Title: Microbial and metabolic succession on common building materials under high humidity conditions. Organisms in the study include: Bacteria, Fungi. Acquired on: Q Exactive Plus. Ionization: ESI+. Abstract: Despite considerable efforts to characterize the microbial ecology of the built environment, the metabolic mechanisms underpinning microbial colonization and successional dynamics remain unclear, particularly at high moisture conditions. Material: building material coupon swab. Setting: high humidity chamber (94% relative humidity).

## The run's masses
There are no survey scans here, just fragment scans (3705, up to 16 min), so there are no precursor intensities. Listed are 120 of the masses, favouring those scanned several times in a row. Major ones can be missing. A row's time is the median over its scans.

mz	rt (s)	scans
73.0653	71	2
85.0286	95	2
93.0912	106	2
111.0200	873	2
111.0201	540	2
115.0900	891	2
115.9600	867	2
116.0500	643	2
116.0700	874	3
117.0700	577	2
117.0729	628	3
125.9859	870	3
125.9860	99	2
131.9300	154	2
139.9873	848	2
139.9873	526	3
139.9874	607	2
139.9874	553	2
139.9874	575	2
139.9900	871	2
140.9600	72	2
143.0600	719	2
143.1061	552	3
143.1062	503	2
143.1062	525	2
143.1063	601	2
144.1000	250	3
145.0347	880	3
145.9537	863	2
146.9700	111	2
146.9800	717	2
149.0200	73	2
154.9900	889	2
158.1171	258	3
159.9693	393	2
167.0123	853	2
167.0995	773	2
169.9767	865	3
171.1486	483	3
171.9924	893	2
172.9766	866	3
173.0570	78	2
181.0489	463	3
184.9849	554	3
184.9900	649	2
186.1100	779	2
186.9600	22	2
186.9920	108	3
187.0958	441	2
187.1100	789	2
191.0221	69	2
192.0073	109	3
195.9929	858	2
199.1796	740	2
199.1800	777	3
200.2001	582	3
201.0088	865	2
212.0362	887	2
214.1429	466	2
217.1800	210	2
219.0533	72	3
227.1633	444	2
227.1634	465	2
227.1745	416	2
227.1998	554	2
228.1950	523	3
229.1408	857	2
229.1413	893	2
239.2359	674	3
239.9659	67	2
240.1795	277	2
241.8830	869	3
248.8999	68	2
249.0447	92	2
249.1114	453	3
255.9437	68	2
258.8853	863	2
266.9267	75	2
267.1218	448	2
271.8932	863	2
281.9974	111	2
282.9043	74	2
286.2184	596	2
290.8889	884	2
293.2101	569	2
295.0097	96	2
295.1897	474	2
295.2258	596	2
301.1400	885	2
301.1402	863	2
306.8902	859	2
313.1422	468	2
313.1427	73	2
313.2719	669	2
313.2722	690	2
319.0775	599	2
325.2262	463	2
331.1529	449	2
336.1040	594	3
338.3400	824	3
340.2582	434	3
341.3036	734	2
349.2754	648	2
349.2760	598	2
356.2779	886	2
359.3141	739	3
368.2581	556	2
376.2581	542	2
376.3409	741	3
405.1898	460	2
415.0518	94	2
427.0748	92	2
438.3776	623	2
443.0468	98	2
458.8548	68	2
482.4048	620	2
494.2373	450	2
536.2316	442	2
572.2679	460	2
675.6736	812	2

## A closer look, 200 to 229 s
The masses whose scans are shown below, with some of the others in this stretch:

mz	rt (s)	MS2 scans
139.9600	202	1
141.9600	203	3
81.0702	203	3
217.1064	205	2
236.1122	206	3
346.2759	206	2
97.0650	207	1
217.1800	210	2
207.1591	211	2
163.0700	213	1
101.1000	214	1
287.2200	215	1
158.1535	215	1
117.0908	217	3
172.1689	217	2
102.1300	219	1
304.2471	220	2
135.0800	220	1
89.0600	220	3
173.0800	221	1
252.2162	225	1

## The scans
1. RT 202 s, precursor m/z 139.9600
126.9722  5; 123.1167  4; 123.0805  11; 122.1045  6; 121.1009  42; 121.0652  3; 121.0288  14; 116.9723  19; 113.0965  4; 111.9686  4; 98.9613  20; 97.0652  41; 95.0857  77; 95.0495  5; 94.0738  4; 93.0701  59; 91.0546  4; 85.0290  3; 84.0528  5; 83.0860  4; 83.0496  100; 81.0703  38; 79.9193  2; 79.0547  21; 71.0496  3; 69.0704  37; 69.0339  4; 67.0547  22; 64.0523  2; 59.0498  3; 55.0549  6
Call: No confident match or formula.

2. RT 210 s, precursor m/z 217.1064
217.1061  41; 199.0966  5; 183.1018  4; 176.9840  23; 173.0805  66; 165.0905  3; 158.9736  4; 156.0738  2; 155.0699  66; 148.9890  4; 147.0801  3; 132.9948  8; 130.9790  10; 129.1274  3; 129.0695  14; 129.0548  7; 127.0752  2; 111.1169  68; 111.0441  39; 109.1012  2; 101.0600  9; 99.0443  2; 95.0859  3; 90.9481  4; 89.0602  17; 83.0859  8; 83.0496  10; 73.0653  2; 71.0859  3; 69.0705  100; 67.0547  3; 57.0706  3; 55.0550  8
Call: Assigned product ions: 173.0805 C8H13O4+, 155.0699 C8H11O3+, 111.1169 C8H15+, 111.0441 C6H7O2+, 89.0602 C4H9O2+, 69.0705 C5H9+. Likely formula C10H16O5 ([M+H]+, ion C10H17O5+). Estimated probability 0.88.

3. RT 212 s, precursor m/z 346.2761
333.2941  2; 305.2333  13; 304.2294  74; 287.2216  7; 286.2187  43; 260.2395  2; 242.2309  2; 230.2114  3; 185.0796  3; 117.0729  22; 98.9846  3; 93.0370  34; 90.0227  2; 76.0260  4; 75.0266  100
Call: Neutral losses: C3H6 to 304.2294. Ranked ion formulas (unconfirmed): C19H40NO2S+ 0.20.

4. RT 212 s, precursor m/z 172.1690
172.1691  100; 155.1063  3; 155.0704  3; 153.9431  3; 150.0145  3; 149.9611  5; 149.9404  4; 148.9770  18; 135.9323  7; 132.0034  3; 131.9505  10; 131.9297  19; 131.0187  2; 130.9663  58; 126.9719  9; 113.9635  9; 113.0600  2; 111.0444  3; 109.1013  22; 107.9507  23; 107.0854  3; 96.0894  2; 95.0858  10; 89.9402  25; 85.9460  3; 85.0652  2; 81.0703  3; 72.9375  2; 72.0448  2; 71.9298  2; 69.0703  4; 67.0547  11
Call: Ion formula probably C10H22NO+. A better scan would help confirm this. Much of the strong signal is not assigned to this ion.

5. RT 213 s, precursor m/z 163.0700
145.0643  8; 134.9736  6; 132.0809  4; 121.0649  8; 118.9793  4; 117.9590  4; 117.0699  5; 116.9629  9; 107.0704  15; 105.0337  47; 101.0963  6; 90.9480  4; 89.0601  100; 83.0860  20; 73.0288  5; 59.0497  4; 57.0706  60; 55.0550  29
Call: Low-mass fragments fit 107.0704 C4H11O3+, 89.0601 C4H9O2+, 73.0288 C3H5O2+.

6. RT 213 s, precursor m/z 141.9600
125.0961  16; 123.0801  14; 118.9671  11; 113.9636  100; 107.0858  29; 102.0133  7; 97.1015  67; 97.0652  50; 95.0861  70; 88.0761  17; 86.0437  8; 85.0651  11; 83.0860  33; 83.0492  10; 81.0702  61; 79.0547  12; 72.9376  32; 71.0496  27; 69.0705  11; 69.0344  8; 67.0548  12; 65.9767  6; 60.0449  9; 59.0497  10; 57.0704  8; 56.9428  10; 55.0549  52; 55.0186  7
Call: Not annotated.

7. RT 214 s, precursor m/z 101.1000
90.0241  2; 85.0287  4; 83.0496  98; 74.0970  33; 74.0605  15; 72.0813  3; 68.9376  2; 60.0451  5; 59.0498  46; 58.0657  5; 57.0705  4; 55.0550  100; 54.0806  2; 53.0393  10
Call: Unknown.

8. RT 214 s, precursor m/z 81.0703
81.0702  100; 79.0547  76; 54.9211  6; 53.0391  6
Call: Ion formula C6H9+; adduct and structure open. A better scan would help confirm this.

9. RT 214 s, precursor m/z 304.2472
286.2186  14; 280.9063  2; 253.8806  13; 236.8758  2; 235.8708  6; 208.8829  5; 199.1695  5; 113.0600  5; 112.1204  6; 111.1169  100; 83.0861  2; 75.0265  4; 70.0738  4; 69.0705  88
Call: Peaks explained: 111.1169 C8H15+, 69.0705 C5H9+. Likely 2,2,4-Trimethyl-1,3-pentadienol diisobutyrate, CC(C)C(=O)OCC(C)(C)C(OC(=O)C(C)C)C(C)C (C16H30O4, [M+NH4]+). Estimated probability 0.87. Likely class: Carboxylic acids and derivatives.
Structure candidates for C16H30O4 [M+NH4]+, most likely first:
- 2,2,4-Trimethyl-1,3-pentadienol diisobutyrate, CC(C)C(=O)OCC(C)(C)C(OC(=O)C(C)C)C(C)C (0.87)
- other (0.13)

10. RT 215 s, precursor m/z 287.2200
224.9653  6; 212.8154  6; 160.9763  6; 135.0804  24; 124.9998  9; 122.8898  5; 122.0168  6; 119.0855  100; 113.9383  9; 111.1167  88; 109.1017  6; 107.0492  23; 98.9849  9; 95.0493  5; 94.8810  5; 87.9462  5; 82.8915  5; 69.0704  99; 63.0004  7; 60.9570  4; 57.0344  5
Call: Assigned ions: 119.0855 C9H11+, 69.0704 C5H9+. Likely 2,2,4-Trimethyl-1,3-pentadienol diisobutyrate, CC(C)C(=O)OCC(C)(C)C(OC(=O)C(C)C)C(C)C (C16H30O4, [M+H]+). Estimated probability 0.79.
Structure candidates for C16H30O4 [M+H]+, most likely first:
- 2,2,4-Trimethyl-1,3-pentadienol diisobutyrate, CC(C)C(=O)OCC(C)(C)C(OC(=O)C(C)C)C(C)C (0.79)
- other (0.21)

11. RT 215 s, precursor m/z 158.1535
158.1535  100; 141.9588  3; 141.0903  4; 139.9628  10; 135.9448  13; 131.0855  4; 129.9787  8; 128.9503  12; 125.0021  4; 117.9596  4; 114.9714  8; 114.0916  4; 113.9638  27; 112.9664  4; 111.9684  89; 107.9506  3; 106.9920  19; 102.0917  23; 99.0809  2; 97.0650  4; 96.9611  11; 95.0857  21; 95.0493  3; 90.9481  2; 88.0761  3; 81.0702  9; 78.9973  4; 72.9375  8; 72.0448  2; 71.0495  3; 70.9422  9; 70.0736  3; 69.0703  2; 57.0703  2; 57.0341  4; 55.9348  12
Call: Neutral losses: C4H8 to 102.0917. Ion formula probably C9H20NO+. Much of the strong signal is not assigned to this ion.

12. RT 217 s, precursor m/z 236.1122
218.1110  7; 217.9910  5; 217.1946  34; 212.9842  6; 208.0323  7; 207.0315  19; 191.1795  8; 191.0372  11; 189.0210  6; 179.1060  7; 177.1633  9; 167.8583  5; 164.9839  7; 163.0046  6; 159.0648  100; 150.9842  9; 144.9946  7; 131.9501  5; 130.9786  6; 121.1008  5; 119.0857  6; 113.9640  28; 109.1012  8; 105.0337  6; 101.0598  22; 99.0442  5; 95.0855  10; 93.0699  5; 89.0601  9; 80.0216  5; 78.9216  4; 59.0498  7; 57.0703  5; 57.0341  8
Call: Peaks explained: 159.0648 C7H11O4+, 109.1012 C8H13+, 101.0598 C5H9O2+, 95.0855 C7H11+, 89.0601 C4H9O2+, 57.0341 C3H5O+. Tentatively triacetin, CC(=O)OCC(COC(C)=O)OC(C)=O (C9H14O6, [M+NH4]+). Estimated probability 0.52.
Structure candidates for C9H14O6 [M+NH4]+, most likely first:
- triacetin, CC(=O)OCC(COC(C)=O)OC(C)=O (0.52)
- 1,1-diacetyloxypropan-2-yl acetate, CC(=O)OC(C)C(OC(C)=O)OC(C)=O (0.15)
- other (0.33)

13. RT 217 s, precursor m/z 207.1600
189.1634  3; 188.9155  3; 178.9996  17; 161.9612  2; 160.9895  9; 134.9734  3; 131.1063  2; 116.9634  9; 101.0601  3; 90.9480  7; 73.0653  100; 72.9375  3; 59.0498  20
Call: Likely formula C10H22O4 ([M+H]+, ion C10H23O4+). A better scan would help confirm this. Estimated probability 0.79.
Structure candidates for C10H22O4 [M+H]+, most likely first:
- COCC(C)OCC(C)OCC(C)O (0.30)
- 2-[2-(2-methoxypropoxy)propoxy]propan-1-ol, COC(C)COC(C)COC(C)CO (0.06)
- 1-[2-(2-methoxypropoxy)propoxy]propan-2-ol, COC(C)COC(C)COCC(C)O (0.03)
- other (0.61)

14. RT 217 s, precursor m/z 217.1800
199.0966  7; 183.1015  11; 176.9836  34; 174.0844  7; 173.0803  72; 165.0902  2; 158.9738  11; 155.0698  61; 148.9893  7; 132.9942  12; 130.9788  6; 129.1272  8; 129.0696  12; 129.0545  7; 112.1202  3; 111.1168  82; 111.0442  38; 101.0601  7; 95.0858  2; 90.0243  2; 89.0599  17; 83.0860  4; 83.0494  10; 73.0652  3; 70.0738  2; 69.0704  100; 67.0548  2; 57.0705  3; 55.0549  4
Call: Likely formula C12H24O3 ([M+H]+, ion C12H25O3+).

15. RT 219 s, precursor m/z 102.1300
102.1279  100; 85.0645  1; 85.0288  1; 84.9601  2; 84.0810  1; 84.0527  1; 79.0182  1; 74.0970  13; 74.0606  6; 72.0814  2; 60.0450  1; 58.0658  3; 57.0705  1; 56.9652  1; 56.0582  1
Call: Fragment formulas: 74.0970 C4H12N+, 58.0658 C3H8N+. Likely formula C6H15N ([M+H]+, ion C6H16N+). Estimated probability 0.89. Likely class: Organonitrogen compounds.
Structure candidates for C6H15N [M+H]+, most likely first:
- Triethylamine, CCN(CC)CC (0.14)
- hexylamine, CCCCCCN (0.09)
- methanidyl(pentan-2-yl)azanium, [CH2-][NH2+]C(C)CCC (0.06)
- other (0.71)

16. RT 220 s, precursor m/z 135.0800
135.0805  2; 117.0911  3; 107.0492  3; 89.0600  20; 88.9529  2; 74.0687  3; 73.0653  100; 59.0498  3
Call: Ion formula C9H11O+; adduct and structure open.

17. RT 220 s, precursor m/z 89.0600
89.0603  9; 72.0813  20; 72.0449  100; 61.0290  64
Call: Neutral losses: C2H4 to 61.0290. Ion formula C4H9O2+; adduct and structure open. A better scan would help confirm this. Much of the strong signal is not assigned to this ion.

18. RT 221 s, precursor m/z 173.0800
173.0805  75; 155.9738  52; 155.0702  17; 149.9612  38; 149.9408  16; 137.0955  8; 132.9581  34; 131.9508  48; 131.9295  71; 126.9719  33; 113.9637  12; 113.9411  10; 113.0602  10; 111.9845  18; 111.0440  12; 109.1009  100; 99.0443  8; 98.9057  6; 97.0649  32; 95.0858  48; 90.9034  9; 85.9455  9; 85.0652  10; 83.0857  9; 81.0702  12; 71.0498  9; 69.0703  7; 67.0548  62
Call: Neutral losses: H2O to 155.0702, C2H4O2 to 113.0602. Assigned ions: 155.0702 C8H11O3+, 97.0649 C6H9O+, 95.0858 C7H11+, 67.0548 C5H7+. Ion formula probably C8H13O4+.

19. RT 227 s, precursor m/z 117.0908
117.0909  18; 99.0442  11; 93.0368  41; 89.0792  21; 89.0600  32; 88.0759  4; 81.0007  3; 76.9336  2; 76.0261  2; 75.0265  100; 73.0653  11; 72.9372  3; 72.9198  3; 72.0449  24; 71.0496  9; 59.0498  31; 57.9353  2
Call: Neutral losses: C2H4 to 89.0600. Fragments: 89.0600 C4H9O2+, 59.0498 C3H7O+. Likely formula C6H12O2 ([M+H]+, ion C6H13O2+). Much of the strong signal is not assigned to this ion.

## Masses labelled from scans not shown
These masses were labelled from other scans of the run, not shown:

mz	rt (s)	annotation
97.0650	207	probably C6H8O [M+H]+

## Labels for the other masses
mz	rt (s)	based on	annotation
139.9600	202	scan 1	unlabelled
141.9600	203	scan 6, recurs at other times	unlabelled (perhaps background, or a peak's tail)
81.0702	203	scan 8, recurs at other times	probably C6H9+ (perhaps background, or a peak's tail)
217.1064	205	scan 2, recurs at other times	probably C10H16O5 [M+H]+ (perhaps background, or a peak's tail)
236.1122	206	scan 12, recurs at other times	tentatively triacetin, C9H14O6 [M+NH4]+ (perhaps background, or a peak's tail)
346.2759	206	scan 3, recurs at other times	unlabelled (perhaps background, or a peak's tail)
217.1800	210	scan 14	probably C12H24O3 [M+H]+
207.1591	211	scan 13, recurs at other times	probably C10H22O4 [M+H]+ (perhaps background, or a peak's tail)
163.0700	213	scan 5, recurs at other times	unlabelled (perhaps background, or a peak's tail)
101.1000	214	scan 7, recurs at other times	unlabelled (perhaps background, or a peak's tail)
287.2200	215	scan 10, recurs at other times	likely 2,2,4-Trimethyl-1,3-pentadienol diisobutyrate, C16H30O4 [M+H]+, usually a lab contaminant (perhaps background, or a peak's tail)
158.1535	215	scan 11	tentatively C9H20NO+ (the spectrum may be mixed)
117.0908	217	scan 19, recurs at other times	probably C6H12O2 [M+H]+ (the spectrum may be mixed) (perhaps background, or a peak's tail)
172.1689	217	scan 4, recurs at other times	tentatively C10H22NO+ (the spectrum may be mixed) (perhaps background, or a peak's tail)
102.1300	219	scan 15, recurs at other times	probably C6H15N [M+H]+ (perhaps background, or a peak's tail)
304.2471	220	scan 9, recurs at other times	likely 2,2,4-Trimethyl-1,3-pentadienol diisobutyrate, C16H30O4 [M+NH4]+, usually a lab contaminant (perhaps background, or a peak's tail)
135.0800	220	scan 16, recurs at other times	probably C9H11O+ (perhaps background, or a peak's tail)
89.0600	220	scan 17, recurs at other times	probably C4H9O2+ (the spectrum may be mixed) (perhaps background, or a peak's tail)
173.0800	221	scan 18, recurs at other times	tentatively C8H13O4+ (perhaps background, or a peak's tail)
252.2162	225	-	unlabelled